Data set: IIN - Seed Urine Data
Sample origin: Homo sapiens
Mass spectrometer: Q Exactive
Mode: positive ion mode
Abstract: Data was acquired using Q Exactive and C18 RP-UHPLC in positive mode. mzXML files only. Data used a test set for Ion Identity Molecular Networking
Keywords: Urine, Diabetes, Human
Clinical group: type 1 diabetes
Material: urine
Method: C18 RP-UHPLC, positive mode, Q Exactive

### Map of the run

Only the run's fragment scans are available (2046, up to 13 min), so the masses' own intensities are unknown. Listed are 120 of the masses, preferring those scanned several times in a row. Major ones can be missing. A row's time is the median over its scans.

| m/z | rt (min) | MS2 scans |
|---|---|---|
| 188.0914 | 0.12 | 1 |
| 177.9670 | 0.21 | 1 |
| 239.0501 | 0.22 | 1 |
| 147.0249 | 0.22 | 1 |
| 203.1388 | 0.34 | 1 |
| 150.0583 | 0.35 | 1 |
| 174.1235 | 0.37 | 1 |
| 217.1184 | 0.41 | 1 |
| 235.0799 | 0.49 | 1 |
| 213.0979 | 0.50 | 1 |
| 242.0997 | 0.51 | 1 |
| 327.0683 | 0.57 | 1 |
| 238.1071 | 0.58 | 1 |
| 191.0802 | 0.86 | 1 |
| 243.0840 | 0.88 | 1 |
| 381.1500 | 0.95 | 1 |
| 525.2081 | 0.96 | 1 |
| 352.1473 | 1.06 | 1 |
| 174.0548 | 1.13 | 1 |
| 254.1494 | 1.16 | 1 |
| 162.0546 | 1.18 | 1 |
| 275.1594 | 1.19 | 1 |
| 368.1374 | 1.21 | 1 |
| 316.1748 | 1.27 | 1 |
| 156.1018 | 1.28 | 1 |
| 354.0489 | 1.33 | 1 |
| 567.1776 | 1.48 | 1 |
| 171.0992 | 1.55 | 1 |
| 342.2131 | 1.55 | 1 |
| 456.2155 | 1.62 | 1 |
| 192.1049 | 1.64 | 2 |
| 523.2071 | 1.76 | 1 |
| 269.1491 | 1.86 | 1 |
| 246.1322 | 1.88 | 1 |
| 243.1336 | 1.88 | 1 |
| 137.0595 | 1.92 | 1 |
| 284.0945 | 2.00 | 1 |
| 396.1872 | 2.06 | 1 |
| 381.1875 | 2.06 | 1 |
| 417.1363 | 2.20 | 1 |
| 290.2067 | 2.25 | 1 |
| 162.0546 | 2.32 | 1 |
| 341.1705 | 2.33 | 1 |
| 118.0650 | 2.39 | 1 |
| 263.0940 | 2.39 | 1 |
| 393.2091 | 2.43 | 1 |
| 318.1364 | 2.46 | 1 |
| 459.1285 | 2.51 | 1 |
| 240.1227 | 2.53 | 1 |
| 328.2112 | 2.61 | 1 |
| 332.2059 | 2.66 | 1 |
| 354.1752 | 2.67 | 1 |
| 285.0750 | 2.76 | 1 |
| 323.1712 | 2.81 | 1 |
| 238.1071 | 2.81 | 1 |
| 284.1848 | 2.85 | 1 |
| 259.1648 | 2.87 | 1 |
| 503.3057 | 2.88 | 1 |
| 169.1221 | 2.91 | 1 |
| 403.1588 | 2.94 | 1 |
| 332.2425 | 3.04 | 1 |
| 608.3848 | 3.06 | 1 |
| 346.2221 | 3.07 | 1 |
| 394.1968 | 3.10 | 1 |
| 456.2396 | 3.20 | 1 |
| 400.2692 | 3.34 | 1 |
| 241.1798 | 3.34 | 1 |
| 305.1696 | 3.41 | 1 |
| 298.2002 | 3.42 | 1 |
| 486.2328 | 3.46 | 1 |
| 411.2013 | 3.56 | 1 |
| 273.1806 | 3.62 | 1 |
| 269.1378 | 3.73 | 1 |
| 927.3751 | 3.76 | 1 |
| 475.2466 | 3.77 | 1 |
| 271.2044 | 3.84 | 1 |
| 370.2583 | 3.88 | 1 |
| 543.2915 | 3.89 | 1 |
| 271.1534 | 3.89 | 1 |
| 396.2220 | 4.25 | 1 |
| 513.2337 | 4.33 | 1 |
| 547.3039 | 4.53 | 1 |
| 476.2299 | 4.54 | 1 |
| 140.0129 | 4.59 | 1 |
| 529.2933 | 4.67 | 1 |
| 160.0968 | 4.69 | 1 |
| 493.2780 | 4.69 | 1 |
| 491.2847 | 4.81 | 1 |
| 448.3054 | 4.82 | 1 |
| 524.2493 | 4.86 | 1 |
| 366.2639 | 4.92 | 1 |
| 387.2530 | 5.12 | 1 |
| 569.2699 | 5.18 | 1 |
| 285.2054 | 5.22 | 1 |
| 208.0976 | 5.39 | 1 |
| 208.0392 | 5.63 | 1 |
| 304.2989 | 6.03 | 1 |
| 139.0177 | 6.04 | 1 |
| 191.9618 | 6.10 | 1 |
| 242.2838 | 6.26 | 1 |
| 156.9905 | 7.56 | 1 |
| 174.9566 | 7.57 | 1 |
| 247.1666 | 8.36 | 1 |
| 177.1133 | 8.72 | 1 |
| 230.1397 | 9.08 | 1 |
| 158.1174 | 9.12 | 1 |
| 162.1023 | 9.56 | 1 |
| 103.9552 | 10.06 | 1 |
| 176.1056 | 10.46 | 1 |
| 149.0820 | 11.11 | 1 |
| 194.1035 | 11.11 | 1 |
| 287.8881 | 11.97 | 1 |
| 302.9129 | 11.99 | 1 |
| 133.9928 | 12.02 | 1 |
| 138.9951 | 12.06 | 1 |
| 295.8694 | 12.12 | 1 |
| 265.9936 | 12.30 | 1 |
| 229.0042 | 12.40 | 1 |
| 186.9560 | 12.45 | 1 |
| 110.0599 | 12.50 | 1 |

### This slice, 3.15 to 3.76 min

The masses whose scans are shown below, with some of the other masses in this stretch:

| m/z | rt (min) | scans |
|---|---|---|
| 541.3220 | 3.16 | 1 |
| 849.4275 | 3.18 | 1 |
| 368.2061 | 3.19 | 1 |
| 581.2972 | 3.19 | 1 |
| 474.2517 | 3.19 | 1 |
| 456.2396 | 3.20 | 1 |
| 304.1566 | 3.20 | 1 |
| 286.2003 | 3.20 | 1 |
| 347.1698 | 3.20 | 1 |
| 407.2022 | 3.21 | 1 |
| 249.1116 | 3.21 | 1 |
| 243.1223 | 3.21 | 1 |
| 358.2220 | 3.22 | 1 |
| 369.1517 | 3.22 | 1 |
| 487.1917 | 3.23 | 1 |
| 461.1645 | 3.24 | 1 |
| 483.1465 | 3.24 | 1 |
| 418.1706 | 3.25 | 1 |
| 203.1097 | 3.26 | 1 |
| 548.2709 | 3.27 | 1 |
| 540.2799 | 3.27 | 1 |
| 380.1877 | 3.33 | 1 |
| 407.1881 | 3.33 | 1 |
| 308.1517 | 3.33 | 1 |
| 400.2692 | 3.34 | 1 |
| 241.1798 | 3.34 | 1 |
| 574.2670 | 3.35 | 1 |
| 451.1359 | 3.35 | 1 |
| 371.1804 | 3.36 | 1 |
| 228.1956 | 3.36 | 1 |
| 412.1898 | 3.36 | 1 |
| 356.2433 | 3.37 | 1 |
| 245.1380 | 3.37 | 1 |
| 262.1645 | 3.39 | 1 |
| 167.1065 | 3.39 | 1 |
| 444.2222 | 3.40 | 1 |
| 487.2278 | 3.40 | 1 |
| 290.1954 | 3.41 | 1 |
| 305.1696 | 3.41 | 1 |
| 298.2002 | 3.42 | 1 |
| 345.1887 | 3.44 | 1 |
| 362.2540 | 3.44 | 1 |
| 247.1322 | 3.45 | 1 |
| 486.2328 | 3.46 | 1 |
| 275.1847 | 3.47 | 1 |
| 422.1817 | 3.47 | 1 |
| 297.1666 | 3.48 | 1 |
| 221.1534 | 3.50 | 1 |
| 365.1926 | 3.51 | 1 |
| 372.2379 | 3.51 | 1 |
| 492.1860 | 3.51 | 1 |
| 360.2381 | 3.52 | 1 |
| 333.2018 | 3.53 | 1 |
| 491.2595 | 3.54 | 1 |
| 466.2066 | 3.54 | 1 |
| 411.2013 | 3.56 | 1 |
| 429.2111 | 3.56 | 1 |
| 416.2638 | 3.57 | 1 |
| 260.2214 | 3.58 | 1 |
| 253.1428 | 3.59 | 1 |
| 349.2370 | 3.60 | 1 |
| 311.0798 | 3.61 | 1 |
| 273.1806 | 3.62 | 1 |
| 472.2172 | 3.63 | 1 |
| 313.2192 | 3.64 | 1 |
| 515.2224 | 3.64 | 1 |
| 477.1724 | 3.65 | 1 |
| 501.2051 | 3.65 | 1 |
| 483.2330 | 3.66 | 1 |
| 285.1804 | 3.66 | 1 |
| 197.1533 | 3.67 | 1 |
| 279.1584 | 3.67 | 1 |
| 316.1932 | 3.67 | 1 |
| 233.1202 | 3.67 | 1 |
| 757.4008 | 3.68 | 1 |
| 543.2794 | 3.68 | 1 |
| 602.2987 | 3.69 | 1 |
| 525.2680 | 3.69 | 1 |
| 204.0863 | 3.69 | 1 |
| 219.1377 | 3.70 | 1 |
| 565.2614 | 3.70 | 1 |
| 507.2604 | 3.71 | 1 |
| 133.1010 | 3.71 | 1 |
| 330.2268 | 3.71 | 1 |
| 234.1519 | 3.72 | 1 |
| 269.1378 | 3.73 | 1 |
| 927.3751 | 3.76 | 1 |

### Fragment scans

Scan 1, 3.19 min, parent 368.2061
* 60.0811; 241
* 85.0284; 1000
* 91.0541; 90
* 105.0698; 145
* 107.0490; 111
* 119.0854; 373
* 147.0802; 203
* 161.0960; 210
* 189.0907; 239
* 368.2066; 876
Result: Tentatively the lipid CAR 12:4;O2 (C19H29NO6, [M+H]+).
Annotated peaks: 368.2066 = C19H30NO6+ (precursor) | 189.0907 = C12H13O2+ | 161.0960 = C11H13O+ | 147.0802 = C10H11O+ | 119.0854 = C9H11+ | 107.0490 = C7H7O+ | 105.0698 = C8H9+ | 91.0541 = C7H7+ | 85.0284 = C4H5O2+ | 60.0811 = C3H10N+

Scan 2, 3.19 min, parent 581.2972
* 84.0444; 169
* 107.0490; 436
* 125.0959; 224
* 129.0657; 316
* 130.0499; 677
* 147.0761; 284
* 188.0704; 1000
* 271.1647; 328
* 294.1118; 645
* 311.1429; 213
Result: Fragments with one fitting formula: 147.0761 C5H11N2O3+, 130.0499 C5H8NO3+, 129.0657 C5H9N2O2+, 125.0959 C8H13O+, 107.0490 C7H7O+, 84.0444 C4H6NO+. No confident formula. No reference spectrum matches.

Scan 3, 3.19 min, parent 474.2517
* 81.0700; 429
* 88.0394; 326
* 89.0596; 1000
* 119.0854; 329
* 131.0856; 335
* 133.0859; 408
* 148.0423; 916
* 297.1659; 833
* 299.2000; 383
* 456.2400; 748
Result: Best ion formula, uncertain: C23H40NO7S+.
Annotated peaks: 456.2400 = C23H38NO6S+ (H2O lost) | 299.2000 = C20H27O2+ | 297.1659 = C20H25S+ | 148.0423 = C5H10NO2S+ | 133.0859 = C6H13O3+ | 131.0856 = C10H11+ | 119.0854 = C9H11+ | 89.0596 = C4H9O2+ | 88.0394 = C3H6NO2+ | 81.0700 = C6H9+
Possible structures for C23H36O7S [M+NH4]+ (probability): C=CC1(C)CC(OC(=O)COS(C)(=O)=O)C2(C)C(C)CCC3(CCC(=O)C32)C(C)C1O, p=10% | something else, p=90%

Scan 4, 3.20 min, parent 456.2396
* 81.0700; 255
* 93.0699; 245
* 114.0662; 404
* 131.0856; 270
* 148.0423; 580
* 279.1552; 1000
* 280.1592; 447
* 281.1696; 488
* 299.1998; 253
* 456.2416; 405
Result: The ion is C23H38NO6S+. This scan alone may not settle the call.
Annotated peaks: 456.2416 = C23H38NO6S+ (precursor) | 299.1998 = C20H27O2+ | 148.0423 = C5H10NO2S+ | 131.0856 = C10H11+ | 93.0699 = C7H9+ | 81.0700 = C6H9+

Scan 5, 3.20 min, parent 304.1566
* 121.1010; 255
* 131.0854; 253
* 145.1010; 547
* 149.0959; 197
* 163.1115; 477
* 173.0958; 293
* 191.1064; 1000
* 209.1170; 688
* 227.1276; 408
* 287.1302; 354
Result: Neutral losses: NH3 to 287.1302. Candidate ion formulas, none certain: C14H26NO4S+ 0.74. Assuming C14H26NO4S+: assigned product ions: 287.1302 C14H23O4S+, 227.1276 C12H19O4+, 209.1170 C12H17O3+, 191.1064 C12H15O2+, 173.0958 C12H13O+, 163.1115 C11H15O+, 149.0959 C10H13O+, 145.1010 C11H13+, 131.0854 C10H11+, 121.1010 C9H13+. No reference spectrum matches.

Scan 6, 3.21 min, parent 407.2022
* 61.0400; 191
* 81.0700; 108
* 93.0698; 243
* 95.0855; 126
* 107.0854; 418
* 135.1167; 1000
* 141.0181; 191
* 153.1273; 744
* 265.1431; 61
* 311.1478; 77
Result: Candidate ion formulas, none certain: C17H31N2O9+ 0.59. Assuming C17H31N2O9+: fragment formulas: 311.1478 C16H23O6+, 265.1431 C15H21O4+, 153.1273 C10H17O+, 141.0181 C6H5O4+, 135.1167 C10H15+, 107.0854 C8H11+, 95.0855 C7H11+, 93.0698 C7H9+, 81.0700 C6H9+. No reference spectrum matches.

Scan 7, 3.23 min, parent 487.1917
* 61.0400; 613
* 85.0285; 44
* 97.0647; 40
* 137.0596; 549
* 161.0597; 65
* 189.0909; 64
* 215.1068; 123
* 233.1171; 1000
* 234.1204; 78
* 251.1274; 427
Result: Candidate ion formulas, none certain: C21H31N2O11+ 0.65. Assuming C21H31N2O11+: assigned ions: 251.1274 C14H19O4+, 233.1171 C14H17O3+, 215.1068 C14H15O2+, 189.0909 C12H13O2+, 161.0597 C10H9O2+, 137.0596 C8H9O2+, 97.0647 C6H9O+, 85.0285 C4H5O2+. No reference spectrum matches.

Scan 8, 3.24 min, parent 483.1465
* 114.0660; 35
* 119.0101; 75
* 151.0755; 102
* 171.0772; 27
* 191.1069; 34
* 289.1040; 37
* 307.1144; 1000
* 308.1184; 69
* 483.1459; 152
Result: Likely formula C20H28O12 ([M+Na]+, ion C20H28NaO12+).
Annotated peaks: 483.1459 = C20H28NaO12+ (precursor) | 307.1144 = C14H20NaO6+ | 151.0755 = C9H11O2+ | 119.0101 = C5H4NaO2+

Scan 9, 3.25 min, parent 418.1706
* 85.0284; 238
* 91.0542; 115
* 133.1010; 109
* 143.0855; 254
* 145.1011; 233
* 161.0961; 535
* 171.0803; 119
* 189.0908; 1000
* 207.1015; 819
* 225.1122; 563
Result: Likely formula C18H24O10 ([M+NH4]+, ion C18H28NO10+).
Annotated peaks: 225.1122 = C12H17O4+ | 207.1015 = C12H15O3+ | 189.0908 = C12H13O2+ | 171.0803 = C12H11O+ | 161.0961 = C11H13O+ | 145.1011 = C11H13+ | 143.0855 = C11H11+ | 133.1010 = C10H13+ | 91.0542 = C7H7+ | 85.0284 = C4H5O2+

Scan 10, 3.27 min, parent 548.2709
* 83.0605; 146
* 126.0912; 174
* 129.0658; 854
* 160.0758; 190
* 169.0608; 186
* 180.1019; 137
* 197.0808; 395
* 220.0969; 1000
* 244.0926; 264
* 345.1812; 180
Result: Fragments with one fitting formula: 169.0608 C7H9N2O3+, 129.0658 C5H9N2O2+, 126.0912 C7H12NO+, 83.0605 C4H7N2+. Candidate ion formulas, none certain: C26H38N5O8+ 0.13. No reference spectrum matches.

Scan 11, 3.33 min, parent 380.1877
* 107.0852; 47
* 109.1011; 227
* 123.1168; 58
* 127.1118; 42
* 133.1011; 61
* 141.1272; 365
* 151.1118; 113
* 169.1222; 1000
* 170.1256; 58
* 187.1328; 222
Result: Candidate ion formulas, none certain: C20H30NO4S+ 0.54. The first would be C20H29NO4S as [M+H]+. Assuming C20H30NO4S+: fragment formulas: 187.1328 C10H19O3+, 169.1222 C10H17O2+, 151.1118 C10H15O+, 141.1272 C9H17O+, 133.1011 C10H13+, 127.1118 C8H15O+, 123.1168 C9H15+, 109.1011 C8H13+, 107.0852 C8H11+. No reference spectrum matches.

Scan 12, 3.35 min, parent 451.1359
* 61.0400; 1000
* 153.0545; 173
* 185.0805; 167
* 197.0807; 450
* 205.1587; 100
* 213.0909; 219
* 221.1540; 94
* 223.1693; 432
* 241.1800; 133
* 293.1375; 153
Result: Fragments with one fitting formula: 153.0545 C8H9O3+. Candidate ion formulas, none certain: C21H27N2O5S2+ 0.13. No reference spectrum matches.

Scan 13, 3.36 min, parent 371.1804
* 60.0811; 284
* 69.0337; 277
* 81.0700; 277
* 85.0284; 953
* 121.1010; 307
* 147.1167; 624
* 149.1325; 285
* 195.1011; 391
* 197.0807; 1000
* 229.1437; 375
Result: Candidate ion formulas, none certain: C17H27N2O7+ 0.57. Assuming C17H27N2O7+: peaks explained: 229.1437 C12H21O4+, 197.0807 C10H13O4+, 195.1011 C11H15O3+, 149.1325 C11H17+, 147.1167 C11H15+, 121.1010 C9H13+, 85.0284 C4H5O2+, 81.0700 C6H9+, 69.0337 C4H5O+, 60.0811 C3H10N+. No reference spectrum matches.

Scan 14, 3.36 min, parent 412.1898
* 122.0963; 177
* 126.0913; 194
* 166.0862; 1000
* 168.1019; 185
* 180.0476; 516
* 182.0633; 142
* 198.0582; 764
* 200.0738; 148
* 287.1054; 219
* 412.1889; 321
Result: The ion is C19H30N3O5S+.
Annotated peaks: 412.1889 = C19H30N3O5S+ (precursor) | 287.1054 = C12H19N2O4S+ | 200.0738 = C9H14NO2S+ | 198.0582 = C9H12NO2S+ | 182.0633 = C9H12NOS+ | 180.0476 = C9H10NOS+ | 168.1019 = C9H14NO2+ | 166.0862 = C9H12NO2+ | 126.0913 = C7H12NO+ | 122.0963 = C8H12N+

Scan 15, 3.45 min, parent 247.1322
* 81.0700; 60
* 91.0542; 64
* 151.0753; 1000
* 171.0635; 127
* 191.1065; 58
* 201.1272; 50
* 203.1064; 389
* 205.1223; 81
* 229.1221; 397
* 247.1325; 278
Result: The ion is C15H19O3+. Likely class: Benzopyrans.
Annotated peaks: 247.1325 = C15H19O3+ (precursor) | 229.1221 = C15H17O2+ (H2O lost) | 205.1223 = C13H17O2+ (C2H2O lost) | 203.1064 = C13H15O2+ (C2H4O lost) | 201.1272 = C14H17O+ (CH2O2 lost) | 191.1065 = C12H15O2+ (C3H4O lost) | 151.0753 = C9H11O2+ (C6H8O lost) | 91.0542 = C7H7+ | 81.0700 = C6H9+

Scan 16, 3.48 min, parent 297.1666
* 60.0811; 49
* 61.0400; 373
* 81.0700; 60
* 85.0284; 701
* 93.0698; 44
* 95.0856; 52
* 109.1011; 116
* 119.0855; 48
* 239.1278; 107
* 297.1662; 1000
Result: Likely formula C14H26O5 ([M+Na]+, ion C14H26NaO5+). This ion alone may not settle the call.
Annotated peaks: 297.1662 = C14H26NaO5+ (precursor) | 119.0855 = C9H11+ | 109.1011 = C8H13+ | 95.0856 = C7H11+ | 93.0698 = C7H9+ | 85.0284 = C4H5O2+ | 81.0700 = C6H9+

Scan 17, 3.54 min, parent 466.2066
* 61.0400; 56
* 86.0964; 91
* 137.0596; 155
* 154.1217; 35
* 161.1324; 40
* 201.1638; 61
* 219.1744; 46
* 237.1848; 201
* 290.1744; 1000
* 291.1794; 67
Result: Likely formula C23H31NO9 ([M+H]+, ion C23H32NO9+).
Annotated peaks: 290.1744 = C17H24NO3+ | 237.1848 = C15H25O2+ | 219.1744 = C15H23O+ | 201.1638 = C15H21+ | 161.1324 = C12H17+ | 137.0596 = C8H9O2+ | 86.0964 = C5H12N+

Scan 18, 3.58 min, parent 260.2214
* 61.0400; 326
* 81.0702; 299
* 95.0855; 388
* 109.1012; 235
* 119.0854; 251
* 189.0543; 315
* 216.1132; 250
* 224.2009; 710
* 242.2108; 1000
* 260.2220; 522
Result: Best ion formula, uncertain: C14H30NO3+.
Annotated peaks: 260.2220 = C14H30NO3+ (precursor) | 242.2108 = C14H28NO2+ (H2O lost) | 224.2009 = C14H26NO+ (2 H2O lost) | 119.0854 = C9H11+ | 109.1012 = C8H13+ | 95.0855 = C7H11+ | 81.0702 = C6H9+

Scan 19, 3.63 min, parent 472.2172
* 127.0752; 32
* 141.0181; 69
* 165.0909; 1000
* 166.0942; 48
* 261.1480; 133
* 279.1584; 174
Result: [M+NH4]+ of C22H30O10; probably alpha-CEHC glucuronide, Cc1c(C)c2c(c(C)c1OC1OC(C(=O)O)C(O)C(O)C1O)CCC(C)(CCC(=O)O)O2 or a near isomer. Likely class: Organooxygen compounds.
Annotated peaks: 279.1584 = C16H23O4+ | 261.1480 = C16H21O3+ | 165.0909 = C10H13O2+ | 141.0181 = C6H5O4+
Possible structures for C22H30O10 [M+NH4]+ (probability): alpha-CEHC glucuronide, Cc1c(C)c2c(c(C)c1OC1OC(C(=O)O)C(O)C(O)C1O)CCC(C)(CCC(=O)O)O2, p=36% | something else, p=64%

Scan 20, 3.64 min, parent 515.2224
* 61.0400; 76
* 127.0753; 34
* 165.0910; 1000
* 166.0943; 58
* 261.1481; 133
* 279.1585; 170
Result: Candidate ion formulas, none certain: C23H35N2O11+ 0.51. Assuming C23H35N2O11+: assigned ions: 279.1585 C16H23O4+, 261.1481 C16H21O3+, 165.0910 C10H13O2+. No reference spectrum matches.

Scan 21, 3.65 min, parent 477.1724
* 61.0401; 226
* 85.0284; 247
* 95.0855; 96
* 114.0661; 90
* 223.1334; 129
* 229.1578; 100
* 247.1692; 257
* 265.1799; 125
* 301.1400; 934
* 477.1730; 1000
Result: Elutes with scan 19, and together they fit one molecule, C22H30O10, as [M+NH4]+ there and [M+Na]+ here. That would make the ion C22H30NaO10+.
Annotated peaks: 477.1730 = C22H30NaO10+ (precursor) | 301.1400 = C16H22NaO4+ | 265.1799 = C16H25O3+ | 247.1692 = C16H23O2+ | 229.1578 = C16H21O+ | 223.1334 = C13H19O3+ | 95.0855 = C7H11+ | 85.0284 = C4H5O2+

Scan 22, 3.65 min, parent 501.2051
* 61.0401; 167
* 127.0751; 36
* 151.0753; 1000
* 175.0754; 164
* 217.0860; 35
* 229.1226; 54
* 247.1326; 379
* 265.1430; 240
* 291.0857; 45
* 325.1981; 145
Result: Candidate ion formulas, none certain: C26H33N2O6S+ 0.30. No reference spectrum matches.

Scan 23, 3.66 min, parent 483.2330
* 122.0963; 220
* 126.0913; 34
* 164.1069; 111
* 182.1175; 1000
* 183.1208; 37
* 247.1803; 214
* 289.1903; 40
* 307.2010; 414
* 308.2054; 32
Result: Neutral losses: C6H8O6 to 307.2010. Candidate ion formulas, none certain: C23H35N2O9+ 0.62. Assuming C23H35N2O9+: assigned ions: 307.2010 C17H27N2O3+, 247.1803 C15H23N2O+, 182.1175 C10H16NO2+, 164.1069 C10H14NO+, 122.0963 C8H12N+. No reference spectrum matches.

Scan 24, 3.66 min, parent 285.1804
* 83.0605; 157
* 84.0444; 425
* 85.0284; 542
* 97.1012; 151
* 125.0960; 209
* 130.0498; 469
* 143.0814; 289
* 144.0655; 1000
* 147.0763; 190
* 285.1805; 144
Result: Likely formula C14H24N2O4 ([M+H]+, ion C14H25N2O4+).
Annotated peaks: 285.1805 = C14H25N2O4+ (precursor) | 147.0763 = C5H11N2O3+ | 144.0655 = C6H10NO3+ | 143.0814 = C6H11N2O2+ | 130.0498 = C5H8NO3+ | 125.0960 = C8H13O+ | 97.1012 = C7H13+ | 85.0284 = C4H5O2+ | 84.0444 = C4H6NO+ | 83.0605 = C4H7N2+

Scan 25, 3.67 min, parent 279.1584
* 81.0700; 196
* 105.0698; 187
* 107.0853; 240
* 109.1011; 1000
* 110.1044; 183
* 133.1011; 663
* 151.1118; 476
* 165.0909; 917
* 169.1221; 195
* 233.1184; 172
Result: Likely formula C16H22O4 ([M+H]+, ion C16H23O4+).
Annotated peaks: 169.1221 = C10H17O2+ | 165.0909 = C10H13O2+ | 151.1118 = C10H15O+ | 133.1011 = C10H13+ | 109.1011 = C8H13+ | 107.0853 = C8H11+ | 105.0698 = C8H9+ | 81.0700 = C6H9+

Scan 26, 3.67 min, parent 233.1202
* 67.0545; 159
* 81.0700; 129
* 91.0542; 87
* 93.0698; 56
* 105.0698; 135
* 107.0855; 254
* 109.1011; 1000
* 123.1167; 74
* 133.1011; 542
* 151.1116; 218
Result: Candidate ion formulas, none certain: C11H21O3S+ 0.81. Assuming C11H21O3S+: assigned product ions: 151.1116 C10H15O+, 133.1011 C10H13+, 123.1167 C9H15+, 109.1011 C8H13+, 107.0855 C8H11+, 105.0698 C8H9+, 93.0698 C7H9+, 91.0542 C7H7+, 81.0700 C6H9+, 67.0545 C5H7+. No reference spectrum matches.

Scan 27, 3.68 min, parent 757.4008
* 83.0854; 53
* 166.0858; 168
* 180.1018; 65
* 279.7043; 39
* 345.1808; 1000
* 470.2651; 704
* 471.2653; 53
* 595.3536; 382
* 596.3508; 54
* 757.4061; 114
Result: Best ion formula, uncertain: C39H57N4O11+.
Annotated peaks: 757.4061 = C39H57N4O11+ (precursor) | 470.2651 = C26H36N3O5+ | 345.1808 = C19H25N2O4+ | 180.1018 = C10H14NO2+ | 166.0858 = C9H12NO2+ | 83.0854 = C6H11+

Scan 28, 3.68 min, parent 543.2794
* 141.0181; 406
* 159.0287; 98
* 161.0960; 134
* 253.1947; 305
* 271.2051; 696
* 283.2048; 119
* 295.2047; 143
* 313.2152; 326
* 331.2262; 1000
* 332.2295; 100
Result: Likely formula C27H42O11 ([M+H]+, ion C27H43O11+). Likely class: Steroids and steroid derivatives.
Annotated peaks: 331.2262 = C21H31O3+ | 313.2152 = C21H29O2+ | 295.2047 = C21H27O+ | 283.2048 = C20H27O+ | 271.2051 = C19H27O+ | 253.1947 = C19H25+ | 161.0960 = C11H13O+ | 159.0287 = C6H7O5+ | 141.0181 = C6H5O4+
Possible structures for C27H42O11 [M+H]+ (probability): CC12CCC(OC3OC(C(=O)O)C(O)C(O)C3O)CC1CCC1C2C(=O)CC2(C)C1CCC2(O)C(O)CO, p=16% | Cortolone-3-glucuronide, CC12CC(OC3OC(C(=O)O)C(O)C(O)C3O)CCC1CCC1C2C(=O)CC2(C)C1CCC2(O)C(O)CO, p=7% | CC12CCC(O)CC1CCC1C2C(O)CC2(C)C1CCC2(O)C(=O)COC1OC(C(=O)O)C(O)C(O)C1O, p=4% | something else, p=73%

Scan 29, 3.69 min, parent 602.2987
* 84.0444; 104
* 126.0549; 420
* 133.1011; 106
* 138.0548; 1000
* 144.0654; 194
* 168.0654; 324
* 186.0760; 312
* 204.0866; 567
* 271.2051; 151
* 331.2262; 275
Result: Best ion formula, uncertain: C29H48NO10S+.
Annotated peaks: 331.2262 = C21H31O3+ | 271.2051 = C19H27O+ | 204.0866 = C8H14NO5+ | 186.0760 = C8H12NO4+ | 168.0654 = C8H10NO3+ | 144.0654 = C6H10NO3+ | 138.0548 = C7H8NO2+ | 133.1011 = C10H13+ | 126.0549 = C6H8NO2+ | 84.0444 = C4H6NO+

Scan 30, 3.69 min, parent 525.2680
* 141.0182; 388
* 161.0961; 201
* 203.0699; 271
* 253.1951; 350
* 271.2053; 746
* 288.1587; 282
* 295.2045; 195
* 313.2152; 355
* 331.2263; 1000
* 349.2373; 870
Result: [M+H]+ of C27H40O10; a weak lead is CC12CC(=O)C3C(CCC4CC(O)CCC43C)C1CCC2C(=O)COC1OC(C(=O)O)C(O)C(O)C1O or something close to it. Likely class: Steroids and steroid derivatives.
Annotated peaks: 349.2373 = C21H33O4+ | 331.2263 = C21H31O3+ | 313.2152 = C21H29O2+ | 295.2045 = C21H27O+ | 271.2053 = C19H27O+ | 253.1951 = C19H25+ | 203.0699 = C12H11O3+ | 161.0961 = C11H13O+ | 141.0182 = C6H5O4+
Possible structures for C27H40O10 [M+H]+ (probability): CC12CC(=O)C3C(CCC4CC(O)CCC43C)C1CCC2C(=O)COC1OC(C(=O)O)C(O)C(O)C1O, p=28% | something else, p=72%

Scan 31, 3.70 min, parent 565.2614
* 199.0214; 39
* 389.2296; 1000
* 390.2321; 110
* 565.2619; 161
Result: Comes out with scan 28, and together they fit one molecule, C27H42O11, as [M+H]+ there and [M+Na]+ here. The ion is then C27H42NaO11+.
Annotated peaks: 565.2619 = C27H42NaO11+ (precursor) | 389.2296 = C21H34NaO5+
Possible structures for C27H42O11 [M+Na]+ (probability): Cortolone-3-glucuronide, CC12CC(OC3OC(C(=O)O)C(O)C(O)C3O)CCC1CCC1C2C(=O)CC2(C)C1CCC2(O)C(O)CO, p=21% | CC12CCC(O)CC1CCC1C2C(O)CC2(C)C1CCC2(O)C(=O)COC1OC(C(=O)O)C(O)C(O)C1O, p=11% | CC12CCC(OC3OC(C(=O)O)C(O)C(O)C3O)CC1CCC1C2C(O)CC2(C)C1CCC2(O)C(=O)CO, p=8% | CC12CC(=O)C(OC3OC(C(=O)O)C(O)C(O)C3O)CC1CCC1C2C(O)CC2(C)C1CCC2(O)CCO, p=5% | something else, p=55%

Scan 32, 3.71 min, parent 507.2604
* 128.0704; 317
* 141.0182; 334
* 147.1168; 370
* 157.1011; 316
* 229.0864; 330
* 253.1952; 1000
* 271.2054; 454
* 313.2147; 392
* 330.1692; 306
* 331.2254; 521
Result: Fragments with one fitting formula: 157.1011 C12H13+, 147.1168 C11H15+, 141.0182 C6H5O4+, 128.0704 C6H10NO2+. Candidate ion formulas, none certain: C28H35N4O5+ 0.13. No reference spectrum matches.

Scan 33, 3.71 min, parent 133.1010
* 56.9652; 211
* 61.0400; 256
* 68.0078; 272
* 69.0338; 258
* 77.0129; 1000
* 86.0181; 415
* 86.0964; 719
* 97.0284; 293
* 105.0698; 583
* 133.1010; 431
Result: Neutral losses: C2H4 to 105.0698. Fragments with one fitting formula: 105.0698 C8H9+. No confident formula. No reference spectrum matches.

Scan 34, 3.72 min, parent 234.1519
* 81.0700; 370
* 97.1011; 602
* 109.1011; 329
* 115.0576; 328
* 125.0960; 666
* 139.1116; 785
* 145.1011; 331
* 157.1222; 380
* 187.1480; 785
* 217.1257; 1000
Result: Best ion formula, uncertain: C11H24NO2S+.
Annotated peaks: 217.1257 = C11H21O2S+ (NH3 lost) | 157.1222 = C9H17O2+ (C2H7NS lost) | 139.1116 = C9H15O+ | 125.0960 = C8H13O+ | 115.0576 = C6H11S+ | 109.1011 = C8H13+ | 97.1011 = C7H13+ | 81.0700 = C6H9+

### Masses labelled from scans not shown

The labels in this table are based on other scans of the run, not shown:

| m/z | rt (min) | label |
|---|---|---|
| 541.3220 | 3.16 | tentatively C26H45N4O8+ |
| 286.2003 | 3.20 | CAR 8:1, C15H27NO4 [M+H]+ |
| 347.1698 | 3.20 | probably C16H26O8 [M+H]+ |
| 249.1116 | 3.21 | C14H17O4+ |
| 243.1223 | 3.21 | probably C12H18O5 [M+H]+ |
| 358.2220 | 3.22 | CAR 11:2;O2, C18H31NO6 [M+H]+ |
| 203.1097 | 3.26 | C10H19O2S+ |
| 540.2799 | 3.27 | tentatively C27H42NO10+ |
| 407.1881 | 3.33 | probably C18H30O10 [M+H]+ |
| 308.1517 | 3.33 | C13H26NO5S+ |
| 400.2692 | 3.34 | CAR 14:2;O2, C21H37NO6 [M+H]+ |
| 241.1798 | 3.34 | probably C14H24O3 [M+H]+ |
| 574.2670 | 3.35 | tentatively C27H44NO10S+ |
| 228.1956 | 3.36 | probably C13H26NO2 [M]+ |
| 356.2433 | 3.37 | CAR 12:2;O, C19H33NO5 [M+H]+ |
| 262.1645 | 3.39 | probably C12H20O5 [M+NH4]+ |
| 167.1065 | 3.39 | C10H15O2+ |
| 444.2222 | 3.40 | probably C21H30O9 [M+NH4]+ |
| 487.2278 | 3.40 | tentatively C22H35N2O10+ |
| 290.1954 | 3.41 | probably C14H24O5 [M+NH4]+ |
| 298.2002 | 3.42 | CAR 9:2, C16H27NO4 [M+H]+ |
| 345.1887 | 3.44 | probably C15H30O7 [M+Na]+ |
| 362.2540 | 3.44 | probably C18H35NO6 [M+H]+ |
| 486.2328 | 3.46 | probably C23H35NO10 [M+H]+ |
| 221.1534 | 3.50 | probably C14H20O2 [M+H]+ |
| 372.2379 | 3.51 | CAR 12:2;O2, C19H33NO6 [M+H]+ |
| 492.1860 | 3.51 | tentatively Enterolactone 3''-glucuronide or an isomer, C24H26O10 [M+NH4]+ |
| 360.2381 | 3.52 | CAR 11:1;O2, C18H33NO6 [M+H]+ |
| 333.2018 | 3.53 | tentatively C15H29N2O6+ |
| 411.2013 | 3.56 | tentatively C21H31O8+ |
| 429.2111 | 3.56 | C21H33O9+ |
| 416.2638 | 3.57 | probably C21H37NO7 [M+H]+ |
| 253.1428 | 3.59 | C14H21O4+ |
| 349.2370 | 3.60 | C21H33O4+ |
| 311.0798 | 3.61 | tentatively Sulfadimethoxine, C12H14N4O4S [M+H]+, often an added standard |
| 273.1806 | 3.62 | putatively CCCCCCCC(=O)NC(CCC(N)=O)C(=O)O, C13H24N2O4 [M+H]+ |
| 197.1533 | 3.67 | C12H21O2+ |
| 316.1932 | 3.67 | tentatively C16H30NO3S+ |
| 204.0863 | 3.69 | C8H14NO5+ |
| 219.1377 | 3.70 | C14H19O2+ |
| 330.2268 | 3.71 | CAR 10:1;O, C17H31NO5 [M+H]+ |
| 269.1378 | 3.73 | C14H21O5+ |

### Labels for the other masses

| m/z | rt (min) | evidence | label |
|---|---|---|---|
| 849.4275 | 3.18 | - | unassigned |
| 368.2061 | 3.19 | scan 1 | tentatively CAR 12:4;O2, C19H29NO6 [M+H]+ |
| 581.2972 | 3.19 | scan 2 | unassigned |
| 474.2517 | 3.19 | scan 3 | tentatively C23H40NO7S+ |
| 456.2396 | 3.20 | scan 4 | probably C23H38NO6S+ |
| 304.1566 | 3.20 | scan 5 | unassigned |
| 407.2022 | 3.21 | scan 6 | unassigned |
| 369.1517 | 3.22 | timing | probably [M+Na]+ of the molecule that gives 347.1698 (C16H26O8) |
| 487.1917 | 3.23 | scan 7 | unassigned |
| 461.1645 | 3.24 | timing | probably [M+H]+ of the molecule that gives 483.1465 (C20H28O12) |
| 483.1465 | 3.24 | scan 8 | probably C20H28O12 [M+Na]+ |
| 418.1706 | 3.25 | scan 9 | probably C18H24O10 [M+NH4]+ |
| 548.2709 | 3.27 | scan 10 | unassigned |
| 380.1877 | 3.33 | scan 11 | unassigned |
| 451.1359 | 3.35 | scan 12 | unassigned |
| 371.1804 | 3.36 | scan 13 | unassigned |
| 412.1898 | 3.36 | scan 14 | C19H30N3O5S+ |
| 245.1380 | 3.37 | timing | probably [M+H]+ of the molecule that gives 262.1645 (C12H20O5) |
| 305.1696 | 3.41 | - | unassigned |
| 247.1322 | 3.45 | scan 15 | C15H19O3+ |
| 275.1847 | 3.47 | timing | probably [M+H]+ of the molecule that gives 297.1666 (C14H26O5) |
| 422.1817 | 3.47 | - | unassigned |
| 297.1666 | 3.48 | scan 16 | probably C14H26O5 [M+Na]+ |
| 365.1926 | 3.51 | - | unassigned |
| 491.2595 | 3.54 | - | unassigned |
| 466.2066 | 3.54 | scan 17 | probably C23H31NO9 [M+H]+ |
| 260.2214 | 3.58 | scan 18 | tentatively C14H30NO3+ |
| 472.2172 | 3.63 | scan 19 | likely alpha-CEHC glucuronide or an isomer, C22H30O10 [M+NH4]+ |
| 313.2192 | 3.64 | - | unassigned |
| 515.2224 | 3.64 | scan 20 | unassigned |
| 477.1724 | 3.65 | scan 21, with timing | probably [M+Na]+ of the molecule that gives 472.2172 (likely alpha-CEHC glucuronide or an isomer) |
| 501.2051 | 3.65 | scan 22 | unassigned |
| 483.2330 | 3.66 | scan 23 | unassigned |
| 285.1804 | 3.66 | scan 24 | probably C14H24N2O4 [M+H]+ |
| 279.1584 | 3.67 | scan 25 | probably C16H22O4 [M+H]+ |
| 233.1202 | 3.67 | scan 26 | unassigned |
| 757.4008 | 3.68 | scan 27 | tentatively C39H57N4O11+ |
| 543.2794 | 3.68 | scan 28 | probably C27H42O11 [M+H]+ |
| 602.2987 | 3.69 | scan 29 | tentatively C29H48NO10S+ |
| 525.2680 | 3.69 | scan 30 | tentatively CC12CC(=O)C3C(CCC4CC(O)CCC43C)C1CCC2C(=O)COC1OC(C(=O)O)C(O)C(O)C1O or an isomer, C27H40O10 [M+H]+ |
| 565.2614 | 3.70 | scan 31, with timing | probably [M+Na]+ of the molecule that gives 543.2794 (C27H42O11) |
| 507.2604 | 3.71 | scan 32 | unassigned |
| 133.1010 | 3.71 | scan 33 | unassigned |
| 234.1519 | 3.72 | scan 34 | tentatively C11H24NO2S+ |
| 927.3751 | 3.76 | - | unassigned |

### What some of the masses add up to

- At 3.20 min, 2 masses probably come from one molecule, C16H26O8: 347.1698 [M+H]+ and 369.1517 [M+Na]+.
- At 3.24 min, 2 masses probably come from one molecule, C20H28O12: 483.1465 [M+Na]+ and 461.1645 [M+H]+.
- At 3.39 min, 2 masses probably come from one molecule, C12H20O5: 262.1645 [M+NH4]+ and 245.1380 [M+H]+.
- At 3.48 min, 2 masses probably come from one molecule, C14H26O5: 297.1666 [M+Na]+ and 275.1847 [M+H]+.
- At 3.63 min, 2 masses probably come from one molecule, likely alpha-CEHC glucuronide or an isomer (C22H30O10): 472.2172 [M+NH4]+ and 477.1724 [M+Na]+.
- At 3.68 min, 2 masses probably come from one molecule, C27H42O11: 543.2794 [M+H]+ and 565.2614 [M+Na]+.